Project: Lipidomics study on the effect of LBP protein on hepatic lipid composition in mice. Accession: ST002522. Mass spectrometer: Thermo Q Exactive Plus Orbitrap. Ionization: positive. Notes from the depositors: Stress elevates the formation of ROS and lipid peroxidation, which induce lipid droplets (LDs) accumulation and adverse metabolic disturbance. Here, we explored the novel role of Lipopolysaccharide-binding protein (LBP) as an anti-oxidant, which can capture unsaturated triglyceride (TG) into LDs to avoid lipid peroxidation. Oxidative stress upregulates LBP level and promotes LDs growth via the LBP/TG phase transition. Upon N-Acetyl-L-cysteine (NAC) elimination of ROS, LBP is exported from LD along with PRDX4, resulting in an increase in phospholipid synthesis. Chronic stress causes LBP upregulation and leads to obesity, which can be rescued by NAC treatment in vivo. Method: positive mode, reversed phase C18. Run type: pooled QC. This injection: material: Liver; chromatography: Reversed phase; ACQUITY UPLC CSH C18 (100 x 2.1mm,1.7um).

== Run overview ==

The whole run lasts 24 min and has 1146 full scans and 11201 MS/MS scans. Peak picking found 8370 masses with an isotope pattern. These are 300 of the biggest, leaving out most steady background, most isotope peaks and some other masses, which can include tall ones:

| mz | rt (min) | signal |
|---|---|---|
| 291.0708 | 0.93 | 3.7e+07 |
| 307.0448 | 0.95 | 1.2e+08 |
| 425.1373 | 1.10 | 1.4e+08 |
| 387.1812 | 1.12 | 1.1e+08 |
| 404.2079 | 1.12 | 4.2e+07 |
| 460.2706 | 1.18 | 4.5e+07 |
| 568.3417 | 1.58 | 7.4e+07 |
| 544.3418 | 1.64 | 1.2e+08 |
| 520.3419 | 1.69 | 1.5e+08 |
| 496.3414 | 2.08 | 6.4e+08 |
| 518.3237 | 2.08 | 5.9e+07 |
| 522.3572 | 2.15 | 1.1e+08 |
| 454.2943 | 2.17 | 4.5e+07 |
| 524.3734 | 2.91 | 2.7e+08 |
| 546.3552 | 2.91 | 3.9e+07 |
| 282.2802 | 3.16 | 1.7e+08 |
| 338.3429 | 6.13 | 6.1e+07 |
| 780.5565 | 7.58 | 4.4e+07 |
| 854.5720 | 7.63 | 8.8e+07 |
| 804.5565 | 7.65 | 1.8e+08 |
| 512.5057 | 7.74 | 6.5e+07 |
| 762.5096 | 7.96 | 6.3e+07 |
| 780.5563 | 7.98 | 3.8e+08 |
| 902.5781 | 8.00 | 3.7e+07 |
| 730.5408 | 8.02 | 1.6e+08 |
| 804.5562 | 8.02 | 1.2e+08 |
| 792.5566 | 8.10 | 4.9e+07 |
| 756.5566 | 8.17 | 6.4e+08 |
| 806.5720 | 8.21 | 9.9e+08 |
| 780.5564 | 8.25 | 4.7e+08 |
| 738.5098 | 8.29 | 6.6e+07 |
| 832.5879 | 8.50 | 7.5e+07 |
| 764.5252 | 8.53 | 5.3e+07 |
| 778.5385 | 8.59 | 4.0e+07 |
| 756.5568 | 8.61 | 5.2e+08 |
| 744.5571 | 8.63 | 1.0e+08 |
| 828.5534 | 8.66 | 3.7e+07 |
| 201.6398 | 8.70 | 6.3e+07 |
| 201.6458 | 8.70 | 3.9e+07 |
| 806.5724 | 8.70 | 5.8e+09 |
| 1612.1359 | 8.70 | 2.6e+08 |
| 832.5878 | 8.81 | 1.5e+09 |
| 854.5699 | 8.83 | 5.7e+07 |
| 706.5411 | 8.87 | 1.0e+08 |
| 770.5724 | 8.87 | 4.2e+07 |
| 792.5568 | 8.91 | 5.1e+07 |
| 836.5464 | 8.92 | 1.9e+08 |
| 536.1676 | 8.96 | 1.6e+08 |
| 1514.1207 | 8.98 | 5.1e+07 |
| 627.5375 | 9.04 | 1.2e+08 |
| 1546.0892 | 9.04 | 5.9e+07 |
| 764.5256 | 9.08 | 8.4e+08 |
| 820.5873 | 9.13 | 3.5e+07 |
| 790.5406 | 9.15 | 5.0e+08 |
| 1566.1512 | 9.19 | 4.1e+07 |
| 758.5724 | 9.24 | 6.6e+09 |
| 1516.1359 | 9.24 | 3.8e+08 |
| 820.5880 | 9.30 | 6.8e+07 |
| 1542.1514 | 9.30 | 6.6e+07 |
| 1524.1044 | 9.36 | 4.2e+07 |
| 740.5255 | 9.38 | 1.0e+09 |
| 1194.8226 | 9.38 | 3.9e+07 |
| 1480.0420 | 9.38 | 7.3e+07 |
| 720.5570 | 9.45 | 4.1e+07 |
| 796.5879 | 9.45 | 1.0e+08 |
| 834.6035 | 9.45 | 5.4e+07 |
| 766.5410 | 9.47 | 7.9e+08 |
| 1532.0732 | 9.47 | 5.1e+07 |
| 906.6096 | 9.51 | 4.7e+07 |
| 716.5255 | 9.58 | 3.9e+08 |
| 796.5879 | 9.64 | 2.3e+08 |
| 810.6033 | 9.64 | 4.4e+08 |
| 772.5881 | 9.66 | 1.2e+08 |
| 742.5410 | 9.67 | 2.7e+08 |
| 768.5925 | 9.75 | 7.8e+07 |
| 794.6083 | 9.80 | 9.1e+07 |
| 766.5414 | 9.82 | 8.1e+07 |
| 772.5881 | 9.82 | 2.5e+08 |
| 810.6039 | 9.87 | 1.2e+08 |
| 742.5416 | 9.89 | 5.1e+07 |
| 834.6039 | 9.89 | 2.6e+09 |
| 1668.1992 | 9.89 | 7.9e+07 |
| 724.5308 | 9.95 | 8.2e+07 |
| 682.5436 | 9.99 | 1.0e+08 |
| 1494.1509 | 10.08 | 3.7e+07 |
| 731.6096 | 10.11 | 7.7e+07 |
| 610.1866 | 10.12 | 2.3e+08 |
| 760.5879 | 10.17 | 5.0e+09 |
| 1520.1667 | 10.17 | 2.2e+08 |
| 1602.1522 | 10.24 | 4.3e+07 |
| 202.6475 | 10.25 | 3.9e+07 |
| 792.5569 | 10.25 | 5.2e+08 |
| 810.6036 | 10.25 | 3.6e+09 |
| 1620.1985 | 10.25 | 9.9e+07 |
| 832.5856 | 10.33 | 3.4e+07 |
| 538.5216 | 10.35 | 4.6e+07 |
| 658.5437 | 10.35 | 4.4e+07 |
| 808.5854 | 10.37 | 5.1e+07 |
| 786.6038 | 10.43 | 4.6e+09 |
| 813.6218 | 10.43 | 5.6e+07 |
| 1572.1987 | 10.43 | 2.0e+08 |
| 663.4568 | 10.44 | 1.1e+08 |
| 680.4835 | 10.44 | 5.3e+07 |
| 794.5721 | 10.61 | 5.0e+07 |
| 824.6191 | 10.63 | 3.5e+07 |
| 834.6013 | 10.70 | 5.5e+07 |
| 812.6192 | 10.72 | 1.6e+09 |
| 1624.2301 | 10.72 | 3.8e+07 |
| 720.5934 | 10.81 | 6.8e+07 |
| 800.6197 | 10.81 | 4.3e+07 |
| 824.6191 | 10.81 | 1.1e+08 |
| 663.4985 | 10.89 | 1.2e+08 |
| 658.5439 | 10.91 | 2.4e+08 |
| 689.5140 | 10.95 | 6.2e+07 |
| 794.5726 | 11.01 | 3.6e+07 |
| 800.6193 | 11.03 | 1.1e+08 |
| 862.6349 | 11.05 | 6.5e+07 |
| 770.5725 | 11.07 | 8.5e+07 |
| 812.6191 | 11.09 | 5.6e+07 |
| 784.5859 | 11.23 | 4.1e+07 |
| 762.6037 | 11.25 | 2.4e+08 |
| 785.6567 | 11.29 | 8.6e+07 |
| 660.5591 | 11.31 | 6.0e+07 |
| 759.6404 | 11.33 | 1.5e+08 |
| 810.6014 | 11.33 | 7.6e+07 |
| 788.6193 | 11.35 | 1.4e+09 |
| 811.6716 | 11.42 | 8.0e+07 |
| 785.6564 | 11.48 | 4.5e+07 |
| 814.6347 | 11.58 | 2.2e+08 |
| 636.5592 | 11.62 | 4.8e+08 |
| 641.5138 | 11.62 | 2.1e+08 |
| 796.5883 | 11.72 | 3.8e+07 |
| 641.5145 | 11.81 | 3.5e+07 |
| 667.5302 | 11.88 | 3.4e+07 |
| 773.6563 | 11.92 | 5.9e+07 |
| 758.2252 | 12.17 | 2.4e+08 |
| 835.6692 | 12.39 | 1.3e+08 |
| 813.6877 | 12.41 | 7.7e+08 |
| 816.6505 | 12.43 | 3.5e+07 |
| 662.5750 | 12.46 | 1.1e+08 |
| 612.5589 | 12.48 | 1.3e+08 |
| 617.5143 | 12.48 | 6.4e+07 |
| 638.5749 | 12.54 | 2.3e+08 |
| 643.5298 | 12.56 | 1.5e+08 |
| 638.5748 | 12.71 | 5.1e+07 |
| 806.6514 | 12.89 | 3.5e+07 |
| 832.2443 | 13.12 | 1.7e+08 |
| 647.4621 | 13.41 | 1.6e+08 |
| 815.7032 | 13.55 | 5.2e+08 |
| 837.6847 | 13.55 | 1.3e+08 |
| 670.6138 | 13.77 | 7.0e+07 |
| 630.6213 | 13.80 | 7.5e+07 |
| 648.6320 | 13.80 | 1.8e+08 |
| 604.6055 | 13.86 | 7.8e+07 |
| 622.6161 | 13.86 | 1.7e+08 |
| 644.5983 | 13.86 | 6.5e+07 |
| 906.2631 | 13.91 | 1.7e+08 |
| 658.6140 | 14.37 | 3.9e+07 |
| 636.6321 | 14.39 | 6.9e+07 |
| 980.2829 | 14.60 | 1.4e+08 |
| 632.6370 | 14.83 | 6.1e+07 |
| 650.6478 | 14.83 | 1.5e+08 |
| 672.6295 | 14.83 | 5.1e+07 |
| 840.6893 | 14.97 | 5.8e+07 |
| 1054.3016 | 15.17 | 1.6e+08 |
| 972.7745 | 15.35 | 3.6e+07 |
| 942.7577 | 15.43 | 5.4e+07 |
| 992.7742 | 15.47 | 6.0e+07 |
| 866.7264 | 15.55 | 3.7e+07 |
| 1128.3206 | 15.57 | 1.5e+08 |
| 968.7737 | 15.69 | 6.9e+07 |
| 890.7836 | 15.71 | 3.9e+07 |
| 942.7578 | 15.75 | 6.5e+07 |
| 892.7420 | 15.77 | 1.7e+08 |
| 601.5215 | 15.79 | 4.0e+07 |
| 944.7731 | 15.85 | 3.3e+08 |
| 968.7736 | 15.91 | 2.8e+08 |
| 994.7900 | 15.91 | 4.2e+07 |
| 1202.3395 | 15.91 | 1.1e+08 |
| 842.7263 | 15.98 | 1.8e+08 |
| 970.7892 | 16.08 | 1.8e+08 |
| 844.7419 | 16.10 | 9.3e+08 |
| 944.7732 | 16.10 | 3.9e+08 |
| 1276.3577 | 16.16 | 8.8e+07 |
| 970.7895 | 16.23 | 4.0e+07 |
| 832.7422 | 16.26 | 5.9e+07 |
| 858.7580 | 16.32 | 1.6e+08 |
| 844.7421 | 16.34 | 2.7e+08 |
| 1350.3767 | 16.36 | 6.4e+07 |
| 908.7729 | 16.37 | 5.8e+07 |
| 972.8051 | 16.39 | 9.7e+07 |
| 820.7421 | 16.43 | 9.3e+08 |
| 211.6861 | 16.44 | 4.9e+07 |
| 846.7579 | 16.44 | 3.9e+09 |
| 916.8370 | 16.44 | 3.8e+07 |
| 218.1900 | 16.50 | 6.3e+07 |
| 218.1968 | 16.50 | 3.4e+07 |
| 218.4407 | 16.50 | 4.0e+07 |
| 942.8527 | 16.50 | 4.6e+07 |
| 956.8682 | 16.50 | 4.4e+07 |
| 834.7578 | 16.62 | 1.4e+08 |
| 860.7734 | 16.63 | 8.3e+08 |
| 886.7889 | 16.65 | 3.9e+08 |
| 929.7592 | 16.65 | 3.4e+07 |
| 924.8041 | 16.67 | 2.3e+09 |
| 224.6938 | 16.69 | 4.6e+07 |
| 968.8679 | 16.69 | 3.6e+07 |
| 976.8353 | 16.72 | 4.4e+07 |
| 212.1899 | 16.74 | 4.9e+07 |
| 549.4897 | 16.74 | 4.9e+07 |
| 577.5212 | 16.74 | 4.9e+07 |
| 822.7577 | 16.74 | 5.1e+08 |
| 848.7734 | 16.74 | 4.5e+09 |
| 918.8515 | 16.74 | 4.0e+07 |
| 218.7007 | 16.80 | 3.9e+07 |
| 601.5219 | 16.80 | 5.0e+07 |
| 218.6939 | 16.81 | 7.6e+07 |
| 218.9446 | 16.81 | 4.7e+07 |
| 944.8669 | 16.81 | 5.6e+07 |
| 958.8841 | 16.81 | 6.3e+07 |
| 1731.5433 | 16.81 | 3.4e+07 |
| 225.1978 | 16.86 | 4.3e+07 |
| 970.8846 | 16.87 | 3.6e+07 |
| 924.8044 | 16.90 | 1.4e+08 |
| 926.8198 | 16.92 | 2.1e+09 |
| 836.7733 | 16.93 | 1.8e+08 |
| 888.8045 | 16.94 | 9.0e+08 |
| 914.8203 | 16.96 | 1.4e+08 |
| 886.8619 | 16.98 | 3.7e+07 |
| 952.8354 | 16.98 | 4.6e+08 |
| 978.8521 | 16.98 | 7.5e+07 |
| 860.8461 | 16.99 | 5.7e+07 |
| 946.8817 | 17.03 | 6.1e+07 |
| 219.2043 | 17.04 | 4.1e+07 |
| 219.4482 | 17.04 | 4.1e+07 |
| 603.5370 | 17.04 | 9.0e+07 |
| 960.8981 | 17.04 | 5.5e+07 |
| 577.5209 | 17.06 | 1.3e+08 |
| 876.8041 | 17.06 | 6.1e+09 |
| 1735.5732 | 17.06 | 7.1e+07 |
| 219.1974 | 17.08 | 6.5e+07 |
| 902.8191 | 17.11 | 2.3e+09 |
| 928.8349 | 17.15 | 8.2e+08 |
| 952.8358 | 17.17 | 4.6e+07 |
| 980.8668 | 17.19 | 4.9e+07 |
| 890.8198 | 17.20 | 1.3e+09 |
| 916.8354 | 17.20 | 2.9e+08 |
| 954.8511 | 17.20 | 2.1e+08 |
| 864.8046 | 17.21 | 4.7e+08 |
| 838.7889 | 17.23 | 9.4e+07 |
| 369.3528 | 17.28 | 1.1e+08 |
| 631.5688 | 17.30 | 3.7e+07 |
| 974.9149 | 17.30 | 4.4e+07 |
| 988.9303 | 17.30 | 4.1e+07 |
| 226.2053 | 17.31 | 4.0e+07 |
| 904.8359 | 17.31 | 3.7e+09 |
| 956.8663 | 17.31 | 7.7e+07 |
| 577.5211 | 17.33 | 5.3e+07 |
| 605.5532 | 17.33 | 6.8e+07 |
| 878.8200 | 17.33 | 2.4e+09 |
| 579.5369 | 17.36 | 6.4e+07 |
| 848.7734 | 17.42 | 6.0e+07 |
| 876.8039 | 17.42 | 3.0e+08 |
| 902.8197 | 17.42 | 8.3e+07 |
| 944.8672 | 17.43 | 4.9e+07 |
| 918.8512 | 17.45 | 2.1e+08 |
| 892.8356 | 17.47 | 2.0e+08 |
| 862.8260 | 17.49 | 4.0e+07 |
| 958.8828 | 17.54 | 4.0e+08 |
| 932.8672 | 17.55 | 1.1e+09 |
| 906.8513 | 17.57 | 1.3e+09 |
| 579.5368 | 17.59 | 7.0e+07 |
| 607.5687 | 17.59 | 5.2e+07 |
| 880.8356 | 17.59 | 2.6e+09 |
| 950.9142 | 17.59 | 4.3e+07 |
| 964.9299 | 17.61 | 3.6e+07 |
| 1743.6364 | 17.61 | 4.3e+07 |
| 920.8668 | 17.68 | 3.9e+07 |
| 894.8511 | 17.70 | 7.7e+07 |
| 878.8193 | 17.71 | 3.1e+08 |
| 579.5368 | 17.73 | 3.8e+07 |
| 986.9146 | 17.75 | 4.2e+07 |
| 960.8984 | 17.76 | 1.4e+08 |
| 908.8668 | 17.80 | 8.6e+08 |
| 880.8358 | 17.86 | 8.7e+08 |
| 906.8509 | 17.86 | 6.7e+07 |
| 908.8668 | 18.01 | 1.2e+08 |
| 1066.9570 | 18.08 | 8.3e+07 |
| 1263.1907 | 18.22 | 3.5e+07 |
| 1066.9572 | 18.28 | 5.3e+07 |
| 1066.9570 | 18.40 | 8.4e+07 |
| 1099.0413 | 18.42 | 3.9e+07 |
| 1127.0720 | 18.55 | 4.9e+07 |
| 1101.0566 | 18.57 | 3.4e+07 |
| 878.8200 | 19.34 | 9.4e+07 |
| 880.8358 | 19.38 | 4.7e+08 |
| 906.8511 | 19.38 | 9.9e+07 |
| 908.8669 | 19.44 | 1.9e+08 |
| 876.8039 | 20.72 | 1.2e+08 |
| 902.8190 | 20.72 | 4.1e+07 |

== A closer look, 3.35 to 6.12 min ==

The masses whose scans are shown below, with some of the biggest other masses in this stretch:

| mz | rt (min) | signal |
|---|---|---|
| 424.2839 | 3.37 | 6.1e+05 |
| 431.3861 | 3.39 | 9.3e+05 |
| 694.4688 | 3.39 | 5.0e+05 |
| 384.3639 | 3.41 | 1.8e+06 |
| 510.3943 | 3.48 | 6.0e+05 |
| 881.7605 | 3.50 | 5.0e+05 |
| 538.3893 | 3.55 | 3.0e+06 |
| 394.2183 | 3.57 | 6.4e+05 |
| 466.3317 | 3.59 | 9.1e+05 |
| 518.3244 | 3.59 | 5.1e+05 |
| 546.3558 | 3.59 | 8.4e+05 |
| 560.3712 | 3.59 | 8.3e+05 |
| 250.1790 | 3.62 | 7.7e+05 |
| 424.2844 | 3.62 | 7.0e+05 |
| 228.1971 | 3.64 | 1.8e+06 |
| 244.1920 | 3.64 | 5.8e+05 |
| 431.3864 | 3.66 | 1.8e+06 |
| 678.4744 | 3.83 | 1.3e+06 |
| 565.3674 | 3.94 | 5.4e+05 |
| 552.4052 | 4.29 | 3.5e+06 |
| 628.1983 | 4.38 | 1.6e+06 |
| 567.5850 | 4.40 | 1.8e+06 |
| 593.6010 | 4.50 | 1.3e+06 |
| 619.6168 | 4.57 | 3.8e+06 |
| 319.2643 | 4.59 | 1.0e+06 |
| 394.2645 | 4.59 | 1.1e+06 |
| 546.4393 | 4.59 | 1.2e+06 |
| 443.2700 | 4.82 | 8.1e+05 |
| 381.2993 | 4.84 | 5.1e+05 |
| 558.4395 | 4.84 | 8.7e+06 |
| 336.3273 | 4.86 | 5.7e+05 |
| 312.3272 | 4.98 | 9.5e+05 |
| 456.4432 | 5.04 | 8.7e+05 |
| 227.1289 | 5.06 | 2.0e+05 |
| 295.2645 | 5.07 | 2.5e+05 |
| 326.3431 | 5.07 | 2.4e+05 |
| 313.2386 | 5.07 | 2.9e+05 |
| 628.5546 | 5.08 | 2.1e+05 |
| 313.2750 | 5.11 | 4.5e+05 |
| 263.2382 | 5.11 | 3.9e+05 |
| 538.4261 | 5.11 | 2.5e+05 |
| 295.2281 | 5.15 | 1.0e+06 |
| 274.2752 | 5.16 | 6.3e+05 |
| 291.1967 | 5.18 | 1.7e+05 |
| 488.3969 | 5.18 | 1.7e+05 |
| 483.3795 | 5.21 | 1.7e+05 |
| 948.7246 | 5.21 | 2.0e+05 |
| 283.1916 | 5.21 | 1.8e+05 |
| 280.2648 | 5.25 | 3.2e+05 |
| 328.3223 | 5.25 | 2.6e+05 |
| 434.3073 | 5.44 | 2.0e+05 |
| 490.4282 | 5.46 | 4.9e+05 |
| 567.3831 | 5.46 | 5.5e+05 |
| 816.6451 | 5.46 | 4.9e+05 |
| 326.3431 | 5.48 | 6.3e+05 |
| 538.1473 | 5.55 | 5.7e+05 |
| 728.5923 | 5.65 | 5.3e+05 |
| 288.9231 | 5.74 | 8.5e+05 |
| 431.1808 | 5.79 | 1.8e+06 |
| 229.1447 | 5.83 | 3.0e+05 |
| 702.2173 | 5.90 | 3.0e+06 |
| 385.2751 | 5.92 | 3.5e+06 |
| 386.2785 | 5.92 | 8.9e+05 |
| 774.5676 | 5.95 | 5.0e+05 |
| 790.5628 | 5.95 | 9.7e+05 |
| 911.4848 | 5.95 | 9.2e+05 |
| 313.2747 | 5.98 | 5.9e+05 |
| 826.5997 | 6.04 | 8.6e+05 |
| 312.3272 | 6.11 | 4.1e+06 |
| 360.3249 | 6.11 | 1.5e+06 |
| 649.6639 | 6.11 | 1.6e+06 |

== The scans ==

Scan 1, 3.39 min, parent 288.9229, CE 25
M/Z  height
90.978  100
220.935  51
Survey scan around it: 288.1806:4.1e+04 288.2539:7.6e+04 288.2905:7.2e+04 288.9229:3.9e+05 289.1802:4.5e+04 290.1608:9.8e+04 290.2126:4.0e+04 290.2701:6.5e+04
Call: Likely inorganic or metal-containing ion. A better scan would help confirm this.

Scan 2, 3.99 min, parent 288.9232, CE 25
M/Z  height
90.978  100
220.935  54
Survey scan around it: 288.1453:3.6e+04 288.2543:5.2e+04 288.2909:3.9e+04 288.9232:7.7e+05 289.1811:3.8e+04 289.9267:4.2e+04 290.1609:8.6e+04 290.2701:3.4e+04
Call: Likely inorganic or metal-containing ion.

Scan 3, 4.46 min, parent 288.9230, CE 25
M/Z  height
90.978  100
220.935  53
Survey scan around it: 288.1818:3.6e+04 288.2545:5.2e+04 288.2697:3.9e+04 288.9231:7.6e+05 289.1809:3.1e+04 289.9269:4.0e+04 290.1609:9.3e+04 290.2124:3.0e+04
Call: Likely inorganic or metal-containing ion. A better scan would help confirm this.

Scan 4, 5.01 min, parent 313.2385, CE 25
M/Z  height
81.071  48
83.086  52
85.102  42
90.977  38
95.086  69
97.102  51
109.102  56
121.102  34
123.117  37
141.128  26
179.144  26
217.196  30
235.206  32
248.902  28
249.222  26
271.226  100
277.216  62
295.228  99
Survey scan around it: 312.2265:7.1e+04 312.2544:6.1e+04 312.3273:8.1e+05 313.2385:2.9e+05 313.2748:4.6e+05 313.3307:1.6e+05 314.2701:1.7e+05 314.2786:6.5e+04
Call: Composition C18H33O4+; not identified further. The spectrum may be mixed.
Peaks: 179.144 C12H19O+; 141.128 C9H17O+; 123.117 C9H15+; 121.102 C9H13+; 109.102 C8H13+; 97.102 C7H13+; 95.086 C7H11+; 85.102 C6H13+; 83.086 C6H11+; 81.071 C6H9+

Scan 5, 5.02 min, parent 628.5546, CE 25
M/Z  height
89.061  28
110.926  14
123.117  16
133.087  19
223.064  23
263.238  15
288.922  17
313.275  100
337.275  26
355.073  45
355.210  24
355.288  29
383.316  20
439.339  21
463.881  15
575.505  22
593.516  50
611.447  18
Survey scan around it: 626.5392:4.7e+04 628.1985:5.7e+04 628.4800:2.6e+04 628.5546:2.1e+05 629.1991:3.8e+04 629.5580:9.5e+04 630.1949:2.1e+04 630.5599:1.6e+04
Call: Tentative composition C37H74NO6+.

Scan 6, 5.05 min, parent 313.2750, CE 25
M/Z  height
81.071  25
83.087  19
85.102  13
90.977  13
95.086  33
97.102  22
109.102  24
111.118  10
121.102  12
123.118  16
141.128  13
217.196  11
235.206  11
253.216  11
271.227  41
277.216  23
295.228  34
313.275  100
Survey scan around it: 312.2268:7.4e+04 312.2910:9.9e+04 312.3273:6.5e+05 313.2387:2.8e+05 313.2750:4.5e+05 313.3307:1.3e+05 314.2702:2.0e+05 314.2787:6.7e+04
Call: Composition C19H37O3+; not identified further. Possibly formed in the source. The spectrum may be mixed.
Peaks: 313.275 precursor; 141.128 C9H17O+; 123.118 C9H15+; 121.102 C9H13+; 111.118 C8H15+; 109.102 C8H13+; 97.102 C7H13+; 95.086 C7H11+; 85.102 C6H13+; 83.087 C6H11+; 81.071 C6H9+

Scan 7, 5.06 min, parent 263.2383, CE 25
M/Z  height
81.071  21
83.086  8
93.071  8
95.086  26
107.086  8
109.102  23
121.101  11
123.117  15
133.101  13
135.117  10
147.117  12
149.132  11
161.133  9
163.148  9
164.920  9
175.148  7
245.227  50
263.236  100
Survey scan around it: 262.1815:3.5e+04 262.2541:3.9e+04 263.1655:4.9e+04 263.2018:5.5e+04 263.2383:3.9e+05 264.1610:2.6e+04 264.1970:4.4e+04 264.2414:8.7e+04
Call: Low-mass fragments fit 123.117 C9H15+, 109.102 C8H13+, 107.086 C8H11+, 95.086 C7H11+, 93.071 C7H9+, 83.086 C6H11+, 81.071 C6H9+.

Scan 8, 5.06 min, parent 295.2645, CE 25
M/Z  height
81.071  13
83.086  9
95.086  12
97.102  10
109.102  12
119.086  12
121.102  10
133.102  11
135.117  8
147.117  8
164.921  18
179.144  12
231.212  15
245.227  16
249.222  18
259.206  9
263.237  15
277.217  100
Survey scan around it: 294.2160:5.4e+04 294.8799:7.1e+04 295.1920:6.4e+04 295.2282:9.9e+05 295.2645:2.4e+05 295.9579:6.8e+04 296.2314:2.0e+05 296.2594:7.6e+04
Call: Tentative composition C19H35O2+. The spectrum may be mixed.

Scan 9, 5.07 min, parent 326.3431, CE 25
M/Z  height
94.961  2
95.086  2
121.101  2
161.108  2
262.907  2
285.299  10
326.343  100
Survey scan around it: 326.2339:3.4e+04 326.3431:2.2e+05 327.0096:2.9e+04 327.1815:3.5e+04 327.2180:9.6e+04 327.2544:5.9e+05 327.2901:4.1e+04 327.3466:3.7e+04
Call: Tentative composition C21H44NO+. A better scan would help confirm this.

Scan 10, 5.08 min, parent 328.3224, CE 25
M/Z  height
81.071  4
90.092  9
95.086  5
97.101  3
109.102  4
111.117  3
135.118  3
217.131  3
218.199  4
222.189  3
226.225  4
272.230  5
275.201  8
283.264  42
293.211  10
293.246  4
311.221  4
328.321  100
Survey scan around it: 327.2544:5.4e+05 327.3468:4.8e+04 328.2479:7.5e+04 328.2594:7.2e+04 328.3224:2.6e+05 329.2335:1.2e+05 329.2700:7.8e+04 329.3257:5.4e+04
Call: Low-mass fragments fit 109.102 C8H13+, 95.086 C7H11+, 90.092 C4H12NO+, 81.071 C6H9+.

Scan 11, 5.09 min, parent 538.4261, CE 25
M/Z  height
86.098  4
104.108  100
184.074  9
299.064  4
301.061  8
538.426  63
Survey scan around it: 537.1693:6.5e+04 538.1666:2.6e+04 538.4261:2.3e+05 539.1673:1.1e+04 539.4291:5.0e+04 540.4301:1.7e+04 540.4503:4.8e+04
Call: Ion C28H61NO6P+, likely [M+H]+ of C28H60NO6P; structure open.
Peaks: 538.426 precursor; 184.074 C5H15NO4P+; 104.108 C5H14NO+; 86.098 C5H12N+

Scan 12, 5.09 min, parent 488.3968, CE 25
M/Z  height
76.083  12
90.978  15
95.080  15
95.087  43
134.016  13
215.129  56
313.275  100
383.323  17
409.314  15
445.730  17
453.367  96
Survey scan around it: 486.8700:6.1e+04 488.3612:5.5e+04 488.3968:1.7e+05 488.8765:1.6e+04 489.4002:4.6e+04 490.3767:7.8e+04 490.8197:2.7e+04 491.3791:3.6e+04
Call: Composition C27H54NO6+; not identified further. A better scan would help confirm this.

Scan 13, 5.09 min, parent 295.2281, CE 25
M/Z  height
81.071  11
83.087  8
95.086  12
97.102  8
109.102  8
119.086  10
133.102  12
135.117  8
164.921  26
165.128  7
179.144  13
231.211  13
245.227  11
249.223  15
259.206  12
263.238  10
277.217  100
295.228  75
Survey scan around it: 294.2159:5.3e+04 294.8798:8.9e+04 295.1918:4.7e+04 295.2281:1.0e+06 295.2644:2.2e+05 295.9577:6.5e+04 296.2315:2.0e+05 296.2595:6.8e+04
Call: Composition C18H31O3+; not identified further.

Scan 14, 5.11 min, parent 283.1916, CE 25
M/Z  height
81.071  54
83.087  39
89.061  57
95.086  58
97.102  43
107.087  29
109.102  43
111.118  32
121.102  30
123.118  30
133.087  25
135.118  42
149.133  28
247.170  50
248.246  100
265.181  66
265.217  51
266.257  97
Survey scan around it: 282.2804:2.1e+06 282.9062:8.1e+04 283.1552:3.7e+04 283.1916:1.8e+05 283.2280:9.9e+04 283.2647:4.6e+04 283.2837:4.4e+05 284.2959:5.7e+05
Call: Tentative composition C16H27O4+. The spectrum may be mixed.
Peaks: 265.181 C16H25O3+; 149.133 C11H17+; 135.118 C10H15+; 123.118 C9H15+; 121.102 C9H13+; 111.118 C8H15+; 109.102 C8H13+; 107.087 C8H11+; 97.102 C7H13+; 95.086 C7H11+; 83.087 C6H11+; 81.071 C6H9+

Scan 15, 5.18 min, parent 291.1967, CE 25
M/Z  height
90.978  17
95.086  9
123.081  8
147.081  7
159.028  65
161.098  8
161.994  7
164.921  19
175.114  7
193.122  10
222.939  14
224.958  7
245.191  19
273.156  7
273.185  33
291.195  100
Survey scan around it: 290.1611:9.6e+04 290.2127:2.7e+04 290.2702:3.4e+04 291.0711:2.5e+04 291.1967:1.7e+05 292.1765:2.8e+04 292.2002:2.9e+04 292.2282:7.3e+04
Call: Precursor loses CH2O2 to 245.191. Low-mass fragments fit 95.086 C7H11+.

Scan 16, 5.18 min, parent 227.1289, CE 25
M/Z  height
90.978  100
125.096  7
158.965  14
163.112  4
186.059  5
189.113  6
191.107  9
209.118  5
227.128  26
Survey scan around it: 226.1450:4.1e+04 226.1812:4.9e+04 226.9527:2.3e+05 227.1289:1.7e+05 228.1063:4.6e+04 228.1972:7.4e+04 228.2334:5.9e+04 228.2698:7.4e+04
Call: Tentative composition C12H19O4+. Possibly formed in the source. Some main peaks are unassigned, so the spectrum may be mixed. The spectrum may be mixed.

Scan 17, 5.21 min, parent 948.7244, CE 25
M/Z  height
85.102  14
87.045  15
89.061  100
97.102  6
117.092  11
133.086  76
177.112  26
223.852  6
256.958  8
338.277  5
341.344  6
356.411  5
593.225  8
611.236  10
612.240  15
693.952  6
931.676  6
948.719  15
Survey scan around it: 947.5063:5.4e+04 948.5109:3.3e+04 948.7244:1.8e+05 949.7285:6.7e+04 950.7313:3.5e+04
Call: Ion C48H102NO16+, likely [M+NH4]+ of C48H98O16; structure open.
Candidates for C48H98O16 [M+NH4]+, with the chance of each: CCCCCCCCCCCCCCCCCCOCCOCCOCCOCCOCCOCCOCCOCCOCCOCCOCCOCCOCCOCCOCCO, p=48%; none of these, p=52%
Peaks: 948.719 precursor; 341.344 C22H45O2+; 133.086 C6H13O3+; 117.092 C6H13O2+; 97.102 C7H13+; 89.061 C4H9O2+; 87.045 C4H7O2+; 85.102 C6H13+

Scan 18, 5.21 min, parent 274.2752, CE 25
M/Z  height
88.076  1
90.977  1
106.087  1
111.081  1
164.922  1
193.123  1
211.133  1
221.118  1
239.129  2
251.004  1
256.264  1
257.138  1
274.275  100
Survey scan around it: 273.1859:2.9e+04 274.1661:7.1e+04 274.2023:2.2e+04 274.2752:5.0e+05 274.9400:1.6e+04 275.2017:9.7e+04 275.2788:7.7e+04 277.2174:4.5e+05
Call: Tentative composition C16H36NO2+.

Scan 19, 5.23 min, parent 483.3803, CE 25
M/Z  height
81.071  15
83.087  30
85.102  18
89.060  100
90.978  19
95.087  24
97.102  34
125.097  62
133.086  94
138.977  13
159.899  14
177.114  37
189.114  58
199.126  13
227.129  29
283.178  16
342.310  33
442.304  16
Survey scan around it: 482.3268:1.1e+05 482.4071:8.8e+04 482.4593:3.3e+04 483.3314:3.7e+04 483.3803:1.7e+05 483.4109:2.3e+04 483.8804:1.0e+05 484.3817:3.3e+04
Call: Low-mass fragments fit 97.102 C7H13+, 95.087 C7H11+, 89.060 C4H9O2+, 85.102 C6H13+, 83.087 C6H11+, 81.071 C6H9+.

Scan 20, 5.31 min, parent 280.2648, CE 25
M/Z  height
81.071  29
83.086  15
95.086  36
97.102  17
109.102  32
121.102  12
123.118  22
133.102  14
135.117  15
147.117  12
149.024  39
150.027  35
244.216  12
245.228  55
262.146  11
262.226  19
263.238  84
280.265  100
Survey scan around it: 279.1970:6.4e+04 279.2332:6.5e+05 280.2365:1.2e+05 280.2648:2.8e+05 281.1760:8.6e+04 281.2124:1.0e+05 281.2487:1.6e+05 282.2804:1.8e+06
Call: Composition C18H34NO+; not identified further.
Peaks: 280.265 precursor; 263.238 C18H31O+; 245.228 C18H29+; 135.117 C10H15+; 133.102 C10H13+; 123.118 C9H15+; 121.102 C9H13+; 109.102 C8H13+; 97.102 C7H13+; 95.086 C7H11+; 83.086 C6H11+; 81.071 C6H9+

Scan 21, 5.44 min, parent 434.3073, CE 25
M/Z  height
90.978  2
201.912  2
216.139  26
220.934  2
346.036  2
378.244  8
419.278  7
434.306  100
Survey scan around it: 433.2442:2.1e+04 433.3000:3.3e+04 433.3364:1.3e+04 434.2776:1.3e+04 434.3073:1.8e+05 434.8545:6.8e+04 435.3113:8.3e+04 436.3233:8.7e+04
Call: Candidate ion formulas, none certain: C29H40NO2+, score 0.23.

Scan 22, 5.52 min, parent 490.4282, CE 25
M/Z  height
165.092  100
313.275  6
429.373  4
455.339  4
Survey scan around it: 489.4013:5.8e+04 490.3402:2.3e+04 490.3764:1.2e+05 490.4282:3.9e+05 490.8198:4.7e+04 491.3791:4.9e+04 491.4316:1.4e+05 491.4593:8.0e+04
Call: [M+NH4]+ of C31H52O3; a weak lead is alpha-TOCHOPHERYL ACETATE, CC(=O)Oc1c(C)c(C)c2c(c1C)CCC(C)(CCCC(C)CCCC(C)CCCC(C)C)O2 or something close to it. A better scan would help confirm this.
Peaks: 165.092 C10H13O2+

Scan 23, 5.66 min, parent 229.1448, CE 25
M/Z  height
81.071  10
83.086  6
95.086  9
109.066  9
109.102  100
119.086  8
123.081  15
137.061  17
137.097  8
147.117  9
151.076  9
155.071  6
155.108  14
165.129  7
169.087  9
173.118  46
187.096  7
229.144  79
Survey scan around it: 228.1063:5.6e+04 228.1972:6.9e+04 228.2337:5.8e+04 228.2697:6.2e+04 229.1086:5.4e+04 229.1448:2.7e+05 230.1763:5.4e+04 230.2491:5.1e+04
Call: Candidate ion formulas, none certain: C12H21O4+, score 0.76. Top candidate: [M+H]+ of C12H20O4. Under C12H21O4+: fragments: 173.118 C9H17O3+, 169.087 C9H13O3+, 165.129 C11H17O+, 155.108 C9H15O2+, 155.071 C8H11O3+, 151.076 C9H11O2+, 147.117 C11H15+, 137.097 C9H13O+, 123.081 C8H11O+, 119.086 C9H11+, 109.102 C8H13+, 109.066 C7H9O+, 95.086 C7H11+, 83.086 C6H11+, 81.071 C6H9+.

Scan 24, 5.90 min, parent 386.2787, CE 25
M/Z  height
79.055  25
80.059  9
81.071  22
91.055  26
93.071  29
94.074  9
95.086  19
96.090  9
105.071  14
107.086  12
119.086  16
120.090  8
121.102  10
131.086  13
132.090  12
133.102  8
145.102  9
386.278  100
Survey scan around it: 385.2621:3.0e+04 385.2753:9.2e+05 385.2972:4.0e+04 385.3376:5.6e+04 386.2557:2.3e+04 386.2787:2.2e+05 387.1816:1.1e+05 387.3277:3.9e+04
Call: Ion C25H37O3+, likely [M+H-H2O]+ of C25H38O4; structure open. The selected precursor is its M+1 isotope peak.

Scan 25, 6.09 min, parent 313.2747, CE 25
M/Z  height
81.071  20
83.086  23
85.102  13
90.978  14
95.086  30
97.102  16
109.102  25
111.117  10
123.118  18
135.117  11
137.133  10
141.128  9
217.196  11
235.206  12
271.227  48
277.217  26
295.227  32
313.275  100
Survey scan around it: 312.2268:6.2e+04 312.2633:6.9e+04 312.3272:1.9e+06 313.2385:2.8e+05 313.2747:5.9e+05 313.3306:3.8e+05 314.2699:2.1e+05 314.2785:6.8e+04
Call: Composition C19H37O3+; not identified further. The spectrum may be mixed.
Peaks: 313.275 precursor; 141.128 C9H17O+; 137.133 C10H17+; 135.117 C10H15+; 123.118 C9H15+; 111.117 C8H15+; 109.102 C8H13+; 97.102 C7H13+; 95.086 C7H11+; 85.102 C6H13+; 83.086 C6H11+; 81.071 C6H9+

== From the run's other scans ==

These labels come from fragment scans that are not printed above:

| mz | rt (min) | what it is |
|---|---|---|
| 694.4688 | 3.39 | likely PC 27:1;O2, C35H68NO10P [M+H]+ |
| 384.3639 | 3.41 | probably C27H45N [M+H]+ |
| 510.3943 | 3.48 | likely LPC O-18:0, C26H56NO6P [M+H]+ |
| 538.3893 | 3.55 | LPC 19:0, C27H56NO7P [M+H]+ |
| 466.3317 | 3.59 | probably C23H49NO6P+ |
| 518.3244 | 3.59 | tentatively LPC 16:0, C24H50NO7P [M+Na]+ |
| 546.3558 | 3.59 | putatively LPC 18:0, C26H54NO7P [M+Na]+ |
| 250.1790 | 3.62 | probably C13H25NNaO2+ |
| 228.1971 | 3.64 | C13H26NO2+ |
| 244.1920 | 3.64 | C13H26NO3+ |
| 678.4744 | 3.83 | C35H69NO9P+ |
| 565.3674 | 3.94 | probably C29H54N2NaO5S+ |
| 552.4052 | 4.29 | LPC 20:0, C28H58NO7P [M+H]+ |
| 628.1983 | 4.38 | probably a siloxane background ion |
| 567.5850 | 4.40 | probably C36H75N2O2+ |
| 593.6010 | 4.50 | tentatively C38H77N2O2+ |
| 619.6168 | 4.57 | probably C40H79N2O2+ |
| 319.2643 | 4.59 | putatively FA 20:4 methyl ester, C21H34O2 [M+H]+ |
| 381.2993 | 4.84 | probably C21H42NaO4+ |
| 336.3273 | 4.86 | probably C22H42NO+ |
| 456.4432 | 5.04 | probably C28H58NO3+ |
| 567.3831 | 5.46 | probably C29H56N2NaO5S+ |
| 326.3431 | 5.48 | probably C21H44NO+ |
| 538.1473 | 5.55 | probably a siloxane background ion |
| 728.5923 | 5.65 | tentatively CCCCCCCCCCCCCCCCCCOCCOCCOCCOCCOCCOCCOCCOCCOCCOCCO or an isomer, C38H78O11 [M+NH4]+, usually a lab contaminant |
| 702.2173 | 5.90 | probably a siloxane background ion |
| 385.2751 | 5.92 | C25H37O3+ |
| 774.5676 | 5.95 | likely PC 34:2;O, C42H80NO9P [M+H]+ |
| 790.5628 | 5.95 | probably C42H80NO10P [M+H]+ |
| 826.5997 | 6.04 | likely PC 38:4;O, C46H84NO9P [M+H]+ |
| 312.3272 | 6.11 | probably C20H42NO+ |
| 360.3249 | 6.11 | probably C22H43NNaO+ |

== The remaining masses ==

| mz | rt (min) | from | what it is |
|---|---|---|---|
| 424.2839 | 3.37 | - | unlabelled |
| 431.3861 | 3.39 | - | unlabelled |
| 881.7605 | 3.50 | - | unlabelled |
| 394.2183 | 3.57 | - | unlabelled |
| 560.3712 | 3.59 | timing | probably [M+Na]+ of the molecule that gives 538.3893 (LPC 19:0) |
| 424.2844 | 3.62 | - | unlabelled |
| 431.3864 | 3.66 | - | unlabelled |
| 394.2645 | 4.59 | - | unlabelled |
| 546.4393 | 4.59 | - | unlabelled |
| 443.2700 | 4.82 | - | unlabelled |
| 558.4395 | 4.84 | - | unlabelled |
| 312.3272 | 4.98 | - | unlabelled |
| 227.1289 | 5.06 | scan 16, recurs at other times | tentatively C12H19O4+ (the spectrum may be mixed) (perhaps background, or a peak's tail) |
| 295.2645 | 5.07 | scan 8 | tentatively C19H35O2+ (the spectrum may be mixed) |
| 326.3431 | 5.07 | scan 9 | tentatively C21H44NO+ |
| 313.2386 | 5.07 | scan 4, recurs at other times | C18H33O4+ (the spectrum may be mixed) (perhaps background, or a peak's tail) |
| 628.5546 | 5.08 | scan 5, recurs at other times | tentatively C37H74NO6+ (perhaps background, or a peak's tail) |
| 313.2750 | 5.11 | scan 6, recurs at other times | C19H37O3+ (the spectrum may be mixed) (perhaps background, or a peak's tail) |
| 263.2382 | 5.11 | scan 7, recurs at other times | unlabelled (perhaps background, or a peak's tail) |
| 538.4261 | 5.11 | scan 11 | probably C28H60NO6P [M+H]+ |
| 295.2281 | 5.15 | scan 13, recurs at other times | probably C18H31O3+ (perhaps background, or a peak's tail) |
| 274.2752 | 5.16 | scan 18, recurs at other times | tentatively C16H36NO2+ (perhaps background, or a peak's tail) |
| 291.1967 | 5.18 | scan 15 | unlabelled |
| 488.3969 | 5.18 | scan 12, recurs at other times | probably C27H54NO6+ (perhaps background, or a peak's tail) |
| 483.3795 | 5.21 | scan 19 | unlabelled |
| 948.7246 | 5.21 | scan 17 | probably C48H98O16 [M+NH4]+ |
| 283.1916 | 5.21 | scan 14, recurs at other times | tentatively C16H27O4+ (the spectrum may be mixed) (perhaps background, or a peak's tail) |
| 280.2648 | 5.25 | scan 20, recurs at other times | C18H34NO+ (perhaps background, or a peak's tail) |
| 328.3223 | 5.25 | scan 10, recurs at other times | unlabelled (perhaps background, or a peak's tail) |
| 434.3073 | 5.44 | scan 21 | unlabelled |
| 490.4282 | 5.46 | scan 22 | tentatively alpha-TOCHOPHERYL ACETATE or an isomer, C31H52O3 [M+NH4]+ |
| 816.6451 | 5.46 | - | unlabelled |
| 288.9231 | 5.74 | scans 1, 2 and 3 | probably an inorganic or metal-containing ion |
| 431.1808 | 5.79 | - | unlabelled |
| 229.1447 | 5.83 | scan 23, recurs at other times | unlabelled (perhaps background, or a peak's tail) |
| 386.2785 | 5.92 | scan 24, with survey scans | probably an isotope peak of 385.2751 |
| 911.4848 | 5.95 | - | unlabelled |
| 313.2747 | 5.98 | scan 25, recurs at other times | C19H37O3+ (the spectrum may be mixed) (perhaps background, or a peak's tail) |
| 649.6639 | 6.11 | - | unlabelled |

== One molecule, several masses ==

- At 3.55 min, 2 masses probably come from one molecule, LPC 19:0 (C27H56NO7P): 538.3893 [M+H]+ and 560.3712 [M+Na]+.